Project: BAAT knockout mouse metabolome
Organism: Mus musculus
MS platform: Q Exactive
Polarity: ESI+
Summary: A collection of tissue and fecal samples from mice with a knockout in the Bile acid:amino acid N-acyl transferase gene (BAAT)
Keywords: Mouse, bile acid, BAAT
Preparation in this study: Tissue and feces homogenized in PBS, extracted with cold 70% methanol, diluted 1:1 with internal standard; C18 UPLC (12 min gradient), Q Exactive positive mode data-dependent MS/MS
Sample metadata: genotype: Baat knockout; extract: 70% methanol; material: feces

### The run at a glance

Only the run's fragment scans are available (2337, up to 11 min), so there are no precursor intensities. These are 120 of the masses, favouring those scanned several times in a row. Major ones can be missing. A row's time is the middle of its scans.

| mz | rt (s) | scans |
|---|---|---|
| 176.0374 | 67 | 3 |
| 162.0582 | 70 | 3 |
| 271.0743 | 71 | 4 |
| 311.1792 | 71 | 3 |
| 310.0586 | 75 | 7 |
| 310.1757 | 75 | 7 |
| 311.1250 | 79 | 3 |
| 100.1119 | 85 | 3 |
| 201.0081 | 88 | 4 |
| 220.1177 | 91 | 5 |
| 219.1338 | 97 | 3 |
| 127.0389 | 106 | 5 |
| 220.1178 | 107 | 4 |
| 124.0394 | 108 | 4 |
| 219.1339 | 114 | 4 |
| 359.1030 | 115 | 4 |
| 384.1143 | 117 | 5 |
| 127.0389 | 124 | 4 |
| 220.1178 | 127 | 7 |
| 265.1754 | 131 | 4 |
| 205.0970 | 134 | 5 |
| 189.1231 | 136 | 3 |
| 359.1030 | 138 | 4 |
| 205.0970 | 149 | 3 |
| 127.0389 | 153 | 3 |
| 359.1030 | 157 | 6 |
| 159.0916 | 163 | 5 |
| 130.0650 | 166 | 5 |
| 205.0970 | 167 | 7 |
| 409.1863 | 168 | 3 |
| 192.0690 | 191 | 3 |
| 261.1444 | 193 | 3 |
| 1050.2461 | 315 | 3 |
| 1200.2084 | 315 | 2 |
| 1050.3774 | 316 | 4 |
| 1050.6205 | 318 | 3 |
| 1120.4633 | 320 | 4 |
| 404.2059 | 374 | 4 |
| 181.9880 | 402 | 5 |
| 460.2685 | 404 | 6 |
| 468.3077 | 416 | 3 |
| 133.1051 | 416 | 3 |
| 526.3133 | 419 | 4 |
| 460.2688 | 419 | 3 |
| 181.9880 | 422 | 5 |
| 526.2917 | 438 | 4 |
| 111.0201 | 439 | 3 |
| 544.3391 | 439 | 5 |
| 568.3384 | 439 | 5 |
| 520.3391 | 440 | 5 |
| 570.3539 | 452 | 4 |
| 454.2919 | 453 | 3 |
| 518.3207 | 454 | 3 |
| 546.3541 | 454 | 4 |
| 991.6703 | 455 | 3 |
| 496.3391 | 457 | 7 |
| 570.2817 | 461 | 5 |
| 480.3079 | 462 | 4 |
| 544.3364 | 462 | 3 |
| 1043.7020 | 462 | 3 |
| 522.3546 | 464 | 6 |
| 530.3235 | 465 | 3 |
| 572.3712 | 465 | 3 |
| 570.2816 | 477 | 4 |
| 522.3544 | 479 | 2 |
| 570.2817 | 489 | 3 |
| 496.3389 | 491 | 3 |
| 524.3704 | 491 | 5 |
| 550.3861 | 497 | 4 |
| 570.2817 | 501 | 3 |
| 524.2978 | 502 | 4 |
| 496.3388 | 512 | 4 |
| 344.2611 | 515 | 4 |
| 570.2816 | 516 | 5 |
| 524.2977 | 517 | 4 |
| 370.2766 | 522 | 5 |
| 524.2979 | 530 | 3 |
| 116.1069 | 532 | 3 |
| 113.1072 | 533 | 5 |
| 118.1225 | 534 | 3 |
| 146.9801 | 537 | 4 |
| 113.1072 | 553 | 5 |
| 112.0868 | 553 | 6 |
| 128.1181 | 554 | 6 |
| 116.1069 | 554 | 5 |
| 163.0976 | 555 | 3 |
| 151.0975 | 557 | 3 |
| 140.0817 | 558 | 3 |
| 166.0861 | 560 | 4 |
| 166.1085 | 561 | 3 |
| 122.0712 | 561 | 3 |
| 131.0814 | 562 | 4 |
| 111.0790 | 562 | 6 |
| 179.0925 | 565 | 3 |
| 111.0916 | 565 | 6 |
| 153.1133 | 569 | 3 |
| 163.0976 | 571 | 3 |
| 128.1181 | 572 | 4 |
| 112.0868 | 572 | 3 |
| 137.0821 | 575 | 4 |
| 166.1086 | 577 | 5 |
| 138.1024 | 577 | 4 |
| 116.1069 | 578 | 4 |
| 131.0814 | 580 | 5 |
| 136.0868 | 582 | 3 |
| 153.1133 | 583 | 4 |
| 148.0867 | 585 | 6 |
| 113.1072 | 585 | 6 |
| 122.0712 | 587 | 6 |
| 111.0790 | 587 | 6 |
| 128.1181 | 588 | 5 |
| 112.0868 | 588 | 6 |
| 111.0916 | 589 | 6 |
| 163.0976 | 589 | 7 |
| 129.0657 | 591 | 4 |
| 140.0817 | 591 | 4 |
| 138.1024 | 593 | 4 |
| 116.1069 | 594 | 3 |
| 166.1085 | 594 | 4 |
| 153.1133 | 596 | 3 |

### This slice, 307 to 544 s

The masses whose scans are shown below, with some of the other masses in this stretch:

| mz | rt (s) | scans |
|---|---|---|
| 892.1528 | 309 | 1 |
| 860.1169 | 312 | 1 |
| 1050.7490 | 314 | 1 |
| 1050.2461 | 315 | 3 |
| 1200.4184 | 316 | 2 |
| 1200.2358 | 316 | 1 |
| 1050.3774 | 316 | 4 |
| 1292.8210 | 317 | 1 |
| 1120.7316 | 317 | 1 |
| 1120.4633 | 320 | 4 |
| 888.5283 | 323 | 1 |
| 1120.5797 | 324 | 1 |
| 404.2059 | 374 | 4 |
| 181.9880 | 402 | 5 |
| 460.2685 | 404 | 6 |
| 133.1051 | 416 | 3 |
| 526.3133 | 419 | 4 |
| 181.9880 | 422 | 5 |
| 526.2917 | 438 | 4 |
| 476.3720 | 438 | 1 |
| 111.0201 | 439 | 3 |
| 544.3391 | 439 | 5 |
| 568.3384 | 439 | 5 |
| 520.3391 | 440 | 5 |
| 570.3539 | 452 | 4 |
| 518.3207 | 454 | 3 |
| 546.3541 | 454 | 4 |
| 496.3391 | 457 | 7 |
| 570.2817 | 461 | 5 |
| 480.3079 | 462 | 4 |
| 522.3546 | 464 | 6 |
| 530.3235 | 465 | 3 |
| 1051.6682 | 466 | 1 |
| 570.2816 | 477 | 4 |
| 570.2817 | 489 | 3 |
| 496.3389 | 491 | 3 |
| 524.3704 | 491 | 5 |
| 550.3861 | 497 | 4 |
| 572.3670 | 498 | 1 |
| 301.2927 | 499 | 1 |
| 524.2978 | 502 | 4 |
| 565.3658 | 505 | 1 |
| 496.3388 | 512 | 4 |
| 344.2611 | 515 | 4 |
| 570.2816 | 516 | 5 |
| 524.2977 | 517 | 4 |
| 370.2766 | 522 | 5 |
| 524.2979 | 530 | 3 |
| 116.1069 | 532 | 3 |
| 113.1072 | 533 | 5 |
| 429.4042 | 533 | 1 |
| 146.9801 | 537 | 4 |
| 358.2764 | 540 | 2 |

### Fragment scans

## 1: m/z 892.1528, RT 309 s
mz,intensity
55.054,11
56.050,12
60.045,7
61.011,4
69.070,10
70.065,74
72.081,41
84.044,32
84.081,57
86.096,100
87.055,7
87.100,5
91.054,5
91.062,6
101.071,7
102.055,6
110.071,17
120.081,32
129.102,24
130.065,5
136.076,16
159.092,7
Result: Small ions: 159.092 C10H11N2+, 136.076 C8H10NO+, 129.102 C6H13N2O+, 120.081 C8H10N+, 110.071 C5H8N3+, 102.055 C4H8NO2+, 101.071 C4H9N2O+, 91.054 C7H7+, 87.055 C3H7N2O+, 86.096 C5H12N+, 84.081 C5H10N+, 84.044 C4H6NO+, 72.081 C4H10N+, 70.065 C4H8N+, 69.070 C5H9+, 60.045 C2H6NO+, 56.050 C3H6N+, 55.054 C4H7+. Commonly read as 136.076 (tyrosine immonium), 120.081 (phenylalanine immonium), 110.071 (histidine immonium), though other structures fit. No confident formula. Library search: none.

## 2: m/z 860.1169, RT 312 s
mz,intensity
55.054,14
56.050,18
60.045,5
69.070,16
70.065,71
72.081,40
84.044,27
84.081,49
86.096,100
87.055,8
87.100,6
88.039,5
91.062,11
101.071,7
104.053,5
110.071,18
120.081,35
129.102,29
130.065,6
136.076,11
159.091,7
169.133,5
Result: Small ions: 169.133 C9H17N2O+, 159.091 C10H11N2+, 136.076 C8H10NO+, 130.065 C9H8N+, 129.102 C6H13N2O+, 120.081 C8H10N+, 110.071 C5H8N3+, 101.071 C4H9N2O+, 88.039 C3H6NO2+, 87.055 C3H7N2O+, 86.096 C5H12N+, 84.081 C5H10N+, 84.044 C4H6NO+, 72.081 C4H10N+, 70.065 C4H8N+, 69.070 C5H9+, 60.045 C2H6NO+, 56.050 C3H6N+, 55.054 C4H7+. Commonly read as 120.081 (phenylalanine immonium), 110.071 (histidine immonium), 86.096 (leucine or isoleucine immonium), though other structures fit. No confident formula. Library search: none.

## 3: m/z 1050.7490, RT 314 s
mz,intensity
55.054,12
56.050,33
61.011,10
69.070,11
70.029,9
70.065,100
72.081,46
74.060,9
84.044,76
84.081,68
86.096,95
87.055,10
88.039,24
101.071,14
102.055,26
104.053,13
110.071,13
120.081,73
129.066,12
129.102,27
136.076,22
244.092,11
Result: Small ions: 136.076 C8H10NO+, 129.102 C6H13N2O+, 129.066 C5H9N2O2+, 120.081 C8H10N+, 110.071 C5H8N3+, 102.055 C4H8NO2+, 101.071 C4H9N2O+, 88.039 C3H6NO2+, 87.055 C3H7N2O+, 86.096 C5H12N+, 84.081 C5H10N+, 84.044 C4H6NO+, 74.060 C3H8NO+, 72.081 C4H10N+, 70.065 C4H8N+, 70.029 C3H4NO+, 69.070 C5H9+, 56.050 C3H6N+, 55.054 C4H7+. Commonly read as 136.076 (tyrosine immonium), 120.081 (phenylalanine immonium), 86.096 (leucine or isoleucine immonium), though other structures fit. No confident formula. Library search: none.

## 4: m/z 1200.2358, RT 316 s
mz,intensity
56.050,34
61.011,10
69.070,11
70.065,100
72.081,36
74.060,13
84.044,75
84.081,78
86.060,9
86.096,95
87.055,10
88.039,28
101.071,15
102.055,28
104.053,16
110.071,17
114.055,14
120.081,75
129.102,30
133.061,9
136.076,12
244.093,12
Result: Small ions: 136.076 C8H10NO+, 129.102 C6H13N2O+, 120.081 C8H10N+, 114.055 C5H8NO2+, 110.071 C5H8N3+, 102.055 C4H8NO2+, 101.071 C4H9N2O+, 88.039 C3H6NO2+, 87.055 C3H7N2O+, 86.096 C5H12N+, 86.060 C4H8NO+, 84.081 C5H10N+, 84.044 C4H6NO+, 74.060 C3H8NO+, 72.081 C4H10N+, 70.065 C4H8N+, 69.070 C5H9+, 56.050 C3H6N+. Commonly read as 120.081 (phenylalanine immonium), 110.071 (histidine immonium), 86.096 (leucine or isoleucine immonium), though other structures fit. No confident formula. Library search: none.

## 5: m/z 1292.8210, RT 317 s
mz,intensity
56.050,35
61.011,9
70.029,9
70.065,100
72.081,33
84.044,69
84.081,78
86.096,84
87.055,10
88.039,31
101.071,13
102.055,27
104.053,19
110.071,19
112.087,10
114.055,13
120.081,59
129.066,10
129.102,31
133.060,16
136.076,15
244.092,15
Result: Small ions: 136.076 C8H10NO+, 129.102 C6H13N2O+, 129.066 C5H9N2O2+, 120.081 C8H10N+, 114.055 C5H8NO2+, 112.087 C5H10N3+, 110.071 C5H8N3+, 102.055 C4H8NO2+, 101.071 C4H9N2O+, 88.039 C3H6NO2+, 87.055 C3H7N2O+, 86.096 C5H12N+, 84.081 C5H10N+, 84.044 C4H6NO+, 72.081 C4H10N+, 70.065 C4H8N+, 70.029 C3H4NO+, 56.050 C3H6N+. Commonly read as 136.076 (tyrosine immonium), 120.081 (phenylalanine immonium), 110.071 (histidine immonium), though other structures fit. No confident formula. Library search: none.

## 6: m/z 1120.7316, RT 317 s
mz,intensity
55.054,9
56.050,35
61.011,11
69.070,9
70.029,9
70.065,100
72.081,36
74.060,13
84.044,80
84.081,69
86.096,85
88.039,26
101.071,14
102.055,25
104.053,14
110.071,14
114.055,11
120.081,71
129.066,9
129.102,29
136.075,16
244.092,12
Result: Small ions: 136.075 C8H10NO+, 129.102 C6H13N2O+, 129.066 C5H9N2O2+, 120.081 C8H10N+, 114.055 C5H8NO2+, 110.071 C5H8N3+, 102.055 C4H8NO2+, 101.071 C4H9N2O+, 88.039 C3H6NO2+, 86.096 C5H12N+, 84.081 C5H10N+, 84.044 C4H6NO+, 74.060 C3H8NO+, 72.081 C4H10N+, 70.065 C4H8N+, 70.029 C3H4NO+, 69.070 C5H9+, 56.050 C3H6N+, 55.054 C4H7+. Commonly read as 136.075 (tyrosine immonium), 120.081 (phenylalanine immonium), 86.096 (leucine or isoleucine immonium), though other structures fit. No confident formula. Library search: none.

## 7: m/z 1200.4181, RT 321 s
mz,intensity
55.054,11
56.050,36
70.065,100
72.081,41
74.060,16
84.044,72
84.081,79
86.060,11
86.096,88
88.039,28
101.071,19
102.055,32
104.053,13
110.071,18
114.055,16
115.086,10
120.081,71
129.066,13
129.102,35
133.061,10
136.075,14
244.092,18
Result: Small ions: 136.075 C8H10NO+, 129.102 C6H13N2O+, 129.066 C5H9N2O2+, 120.081 C8H10N+, 115.086 C5H11N2O+, 114.055 C5H8NO2+, 110.071 C5H8N3+, 102.055 C4H8NO2+, 101.071 C4H9N2O+, 88.039 C3H6NO2+, 86.096 C5H12N+, 86.060 C4H8NO+, 84.081 C5H10N+, 84.044 C4H6NO+, 74.060 C3H8NO+, 72.081 C4H10N+, 70.065 C4H8N+, 56.050 C3H6N+, 55.054 C4H7+. Commonly read as 120.081 (phenylalanine immonium), 110.071 (histidine immonium), 86.096 (leucine or isoleucine immonium), though other structures fit. No confident formula. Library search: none.

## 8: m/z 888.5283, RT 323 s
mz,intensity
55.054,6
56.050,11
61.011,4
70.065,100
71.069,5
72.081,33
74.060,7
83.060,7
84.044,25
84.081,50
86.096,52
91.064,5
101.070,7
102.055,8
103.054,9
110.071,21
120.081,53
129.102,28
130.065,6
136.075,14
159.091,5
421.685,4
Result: Small ions: 136.075 C8H10NO+, 130.065 C9H8N+, 129.102 C6H13N2O+, 120.081 C8H10N+, 110.071 C5H8N3+, 103.054 C8H7+, 102.055 C4H8NO2+, 101.070 C4H9N2O+, 86.096 C5H12N+, 84.081 C5H10N+, 84.044 C4H6NO+, 83.060 C4H7N2+, 74.060 C3H8NO+, 72.081 C4H10N+, 70.065 C4H8N+, 56.050 C3H6N+, 55.054 C4H7+. Commonly read as 120.081 (phenylalanine immonium), 110.071 (histidine immonium), 86.096 (leucine or isoleucine immonium), though other structures fit. No confident formula. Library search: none.

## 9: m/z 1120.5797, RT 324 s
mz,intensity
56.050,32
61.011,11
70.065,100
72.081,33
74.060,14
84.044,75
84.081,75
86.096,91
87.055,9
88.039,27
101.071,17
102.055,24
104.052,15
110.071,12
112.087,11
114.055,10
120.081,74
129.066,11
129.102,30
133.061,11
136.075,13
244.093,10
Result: Small ions: 136.075 C8H10NO+, 129.102 C6H13N2O+, 129.066 C5H9N2O2+, 120.081 C8H10N+, 114.055 C5H8NO2+, 112.087 C5H10N3+, 110.071 C5H8N3+, 102.055 C4H8NO2+, 101.071 C4H9N2O+, 88.039 C3H6NO2+, 87.055 C3H7N2O+, 86.096 C5H12N+, 84.081 C5H10N+, 84.044 C4H6NO+, 74.060 C3H8NO+, 72.081 C4H10N+, 70.065 C4H8N+, 56.050 C3H6N+. Commonly read as 120.081 (phenylalanine immonium), 86.096 (leucine or isoleucine immonium), 84.081 (lysine or pipecolate immonium), though other structures fit. No confident formula. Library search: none.

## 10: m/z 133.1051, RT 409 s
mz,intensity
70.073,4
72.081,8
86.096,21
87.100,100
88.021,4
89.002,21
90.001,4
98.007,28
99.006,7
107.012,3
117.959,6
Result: Ion formula C6H14NO2+; adduct and structure open. What was isolated is the M+1 isotope of that ion.

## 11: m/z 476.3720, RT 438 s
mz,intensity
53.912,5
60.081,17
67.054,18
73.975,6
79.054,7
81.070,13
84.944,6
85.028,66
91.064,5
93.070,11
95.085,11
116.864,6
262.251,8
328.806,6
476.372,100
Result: Ion formula C29H50NO4+; adduct and structure open. (p = 1.00).
Peak assignments: 476.372 C29H50NO4+ (precursor); 95.085 C7H11+; 93.070 C7H9+; 85.028 C4H5O2+; 81.070 C6H9+; 79.054 C6H7+; 67.054 C5H7+; 60.081 C3H10N+

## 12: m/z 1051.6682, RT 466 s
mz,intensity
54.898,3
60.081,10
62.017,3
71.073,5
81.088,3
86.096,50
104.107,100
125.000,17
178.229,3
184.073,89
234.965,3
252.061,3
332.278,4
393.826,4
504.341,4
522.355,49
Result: Small ions: 104.107 C5H14NO+, 86.096 C5H12N+, 60.081 C3H10N+. Commonly read as 104.107 (choline), though other structures fit. No confident formula. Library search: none.

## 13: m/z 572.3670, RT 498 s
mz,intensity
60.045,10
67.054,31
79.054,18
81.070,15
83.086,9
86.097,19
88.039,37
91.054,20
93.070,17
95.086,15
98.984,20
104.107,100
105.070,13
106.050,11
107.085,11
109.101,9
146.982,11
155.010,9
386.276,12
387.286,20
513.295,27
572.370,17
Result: C28H56NNaO7P+; most likely C28H56NO7P as [M+Na]+. No structure assigned. (p = 0.78).
Peak assignments: 572.370 C28H56NNaO7P+ (precursor); 513.295 C25H47NaO7P+ (loss of C3H9N); 146.982 C2H5NaO4P+; 109.101 C8H13+; 107.085 C8H11+; 106.050 C3H8NO3+; 105.070 C8H9+; 104.107 C5H14NO+; 95.086 C7H11+; 93.070 C7H9+; 91.054 C7H7+; 88.039 C3H6NO2+; 86.097 C5H12N+; 83.086 C6H11+; 81.070 C6H9+; 79.054 C6H7+; 67.054 C5H7+; 60.045 C2H6NO+

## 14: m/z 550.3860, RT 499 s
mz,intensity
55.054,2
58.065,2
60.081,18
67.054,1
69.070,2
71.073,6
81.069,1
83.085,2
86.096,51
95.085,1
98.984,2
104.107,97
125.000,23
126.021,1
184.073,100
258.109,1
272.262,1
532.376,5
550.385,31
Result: Elutes with scan 13, and the two masses fit one molecule, C28H56NO7P, as [M+Na]+ there and [M+H]+ here. Fragments are those of a lysophosphatidylcholine. Mass fits LPC 20:1, C28H56NO7P, as [M+H]+.
Peak assignments: 550.385 C28H57NO7P+ (precursor); 532.376 C28H55NO6P+ (loss of H2O); 184.073 C5H15NO4P+; 125.000 C2H6O4P+; 104.107 C5H14NO+; 86.096 C5H12N+; 60.081 C3H10N+

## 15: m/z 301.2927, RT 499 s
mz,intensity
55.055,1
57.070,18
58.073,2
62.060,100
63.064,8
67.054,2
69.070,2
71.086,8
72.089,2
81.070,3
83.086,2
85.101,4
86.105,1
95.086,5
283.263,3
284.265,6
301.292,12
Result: [M+H]+ of C18H37NO2; probably Palmitoylethanolamide, CCCCCCCCCCCCCCCC(=O)NCCO or a near isomer. What was isolated is the M+1 isotope of that ion. (p = 0.75)

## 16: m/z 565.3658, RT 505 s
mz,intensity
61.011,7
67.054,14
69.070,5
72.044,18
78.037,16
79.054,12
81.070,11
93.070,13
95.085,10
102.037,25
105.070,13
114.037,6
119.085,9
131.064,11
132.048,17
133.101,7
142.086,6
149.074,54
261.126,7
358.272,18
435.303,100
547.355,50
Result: C31H53N2O5S+; most likely C31H52N2O5S as [M+H]+. No structure assigned. (p = 0.99).
Peak assignments: 547.355 C31H51N2O4S+ (loss of H2O); 435.303 C25H43N2O2S+ (loss of C6H10O3); 358.272 C23H36NO2+; 261.126 C11H21N2O3S+; 149.074 C5H13N2OS+; 142.086 C7H12NO2+; 133.101 C10H13+; 132.048 C5H10NOS+; 131.064 C5H11N2S+; 119.085 C9H11+; 114.037 C5H8NS+; 105.070 C8H9+; 102.037 C4H8NS+; 95.085 C7H11+; 93.070 C7H9+; 81.070 C6H9+; 79.054 C6H7+; 78.037 C2H8NS+; 72.044 C3H6NO+; 69.070 C5H9+; 67.054 C5H7+; 61.011 C2H5S+
Ranked candidates for C31H52N2O5S [M+H]+: CCCCCC=CCC=CCC=CCC=CCCCC(=O)SCCNC(=O)CCNC(=O)C(O)C(C)(C)CO (in silico) (0.15); not listed (0.85)

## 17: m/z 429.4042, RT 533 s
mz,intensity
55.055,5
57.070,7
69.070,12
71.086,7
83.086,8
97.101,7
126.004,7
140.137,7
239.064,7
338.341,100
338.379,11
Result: Ion formula C25H53N2O3+; adduct and structure open. (p = 0.97).
Peak assignments: 338.379 C23H48N+ (loss of C2H5NO3); 338.341 C22H44NO+ (loss of C3H9NO2); 97.101 C7H13+; 83.086 C6H11+; 71.086 C5H11+; 69.070 C5H9+; 57.070 C4H9+; 55.055 C4H7+

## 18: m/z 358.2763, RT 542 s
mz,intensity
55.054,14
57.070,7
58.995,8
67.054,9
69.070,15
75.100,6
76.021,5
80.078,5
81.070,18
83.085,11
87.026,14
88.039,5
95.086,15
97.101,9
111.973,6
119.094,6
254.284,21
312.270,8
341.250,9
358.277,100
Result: C20H40NO2S+; most likely C20H39NO2S as [M+H]+. No structure assigned. (p = 0.90).
Peak assignments: 358.277 C20H40NO2S+ (precursor); 341.250 C20H37O2S+ (loss of NH3); 254.284 C17H36N+ (loss of C3H4O2S); 97.101 C7H13+; 95.086 C7H11+; 88.039 C3H6NO2+; 87.026 C4H7S+; 83.085 C6H11+; 81.070 C6H9+; 76.021 C2H6NS+; 69.070 C5H9+; 67.054 C5H7+; 58.995 C2H3S+; 57.070 C4H9+; 55.054 C4H7+
Ranked candidates for C20H39NO2S [M+H]+: CCCCCCCCCCCCCCCCC1NC(C(=O)O)CS1 (in silico) (0.23); not listed (0.77)

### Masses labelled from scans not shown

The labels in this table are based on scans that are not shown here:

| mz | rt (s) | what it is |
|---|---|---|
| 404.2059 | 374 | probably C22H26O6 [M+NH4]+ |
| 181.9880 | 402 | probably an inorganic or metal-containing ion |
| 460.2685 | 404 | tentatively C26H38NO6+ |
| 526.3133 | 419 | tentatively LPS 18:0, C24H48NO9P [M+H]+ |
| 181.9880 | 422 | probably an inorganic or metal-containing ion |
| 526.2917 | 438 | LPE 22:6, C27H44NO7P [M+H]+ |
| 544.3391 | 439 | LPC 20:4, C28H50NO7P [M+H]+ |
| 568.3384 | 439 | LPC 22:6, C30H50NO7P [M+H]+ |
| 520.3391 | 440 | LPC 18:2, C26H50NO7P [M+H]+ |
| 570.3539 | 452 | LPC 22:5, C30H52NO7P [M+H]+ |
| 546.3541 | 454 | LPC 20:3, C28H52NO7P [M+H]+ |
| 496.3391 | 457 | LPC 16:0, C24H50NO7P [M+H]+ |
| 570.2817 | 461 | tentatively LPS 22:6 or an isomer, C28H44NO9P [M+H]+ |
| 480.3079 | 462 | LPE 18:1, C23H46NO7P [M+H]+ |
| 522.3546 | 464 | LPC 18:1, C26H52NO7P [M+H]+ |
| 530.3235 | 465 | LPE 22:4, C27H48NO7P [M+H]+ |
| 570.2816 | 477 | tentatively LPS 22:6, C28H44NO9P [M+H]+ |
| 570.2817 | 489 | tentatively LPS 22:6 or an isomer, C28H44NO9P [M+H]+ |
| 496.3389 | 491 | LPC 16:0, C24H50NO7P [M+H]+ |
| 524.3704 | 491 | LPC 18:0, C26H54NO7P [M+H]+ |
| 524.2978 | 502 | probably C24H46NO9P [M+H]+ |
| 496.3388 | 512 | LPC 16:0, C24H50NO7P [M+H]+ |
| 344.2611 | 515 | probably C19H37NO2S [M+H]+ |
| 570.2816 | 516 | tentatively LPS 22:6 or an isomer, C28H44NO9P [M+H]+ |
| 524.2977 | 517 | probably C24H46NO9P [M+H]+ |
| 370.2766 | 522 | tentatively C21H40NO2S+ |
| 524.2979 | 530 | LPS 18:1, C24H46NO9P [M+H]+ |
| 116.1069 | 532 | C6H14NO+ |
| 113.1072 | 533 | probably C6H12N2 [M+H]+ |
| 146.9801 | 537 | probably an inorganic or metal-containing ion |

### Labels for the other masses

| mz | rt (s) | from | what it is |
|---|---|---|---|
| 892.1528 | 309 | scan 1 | unassigned |
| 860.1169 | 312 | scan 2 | unassigned |
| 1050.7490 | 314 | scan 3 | unassigned |
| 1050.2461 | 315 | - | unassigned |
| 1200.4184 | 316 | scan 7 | unassigned |
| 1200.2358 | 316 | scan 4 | unassigned |
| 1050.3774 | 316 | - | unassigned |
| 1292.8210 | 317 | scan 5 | unassigned |
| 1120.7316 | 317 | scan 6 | unassigned |
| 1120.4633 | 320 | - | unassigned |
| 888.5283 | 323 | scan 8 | unassigned |
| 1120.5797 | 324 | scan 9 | unassigned |
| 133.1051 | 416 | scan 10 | perhaps an isotope peak of C6H14NO2+ |
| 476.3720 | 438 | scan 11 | C29H50NO4+ |
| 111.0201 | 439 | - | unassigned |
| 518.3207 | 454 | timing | probably [M+Na]+ of the molecule that gives 496.3391 (LPC 16:0) |
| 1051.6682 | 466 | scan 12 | unassigned |
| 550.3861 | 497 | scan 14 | LPC 20:1, C28H56NO7P [M+H]+ |
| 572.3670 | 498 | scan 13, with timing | probably [M+Na]+ of the molecule that gives 550.3861 (LPC 20:1) |
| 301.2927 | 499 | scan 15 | perhaps an isotope peak of C18H38NO2+ |
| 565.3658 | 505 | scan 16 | probably C31H52N2O5S [M+H]+ |
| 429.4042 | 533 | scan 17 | C25H53N2O3+ |
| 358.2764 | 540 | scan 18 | probably C20H39NO2S [M+H]+ |

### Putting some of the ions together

- At 457 s, 2 masses probably come from one molecule, LPC 16:0 (C24H50NO7P): 496.3391 [M+H]+ and 518.3207 [M+Na]+.
- At 497 s, 2 masses probably come from one molecule, LPC 20:1 (C28H56NO7P): 550.3861 [M+H]+ and 572.3670 [M+Na]+.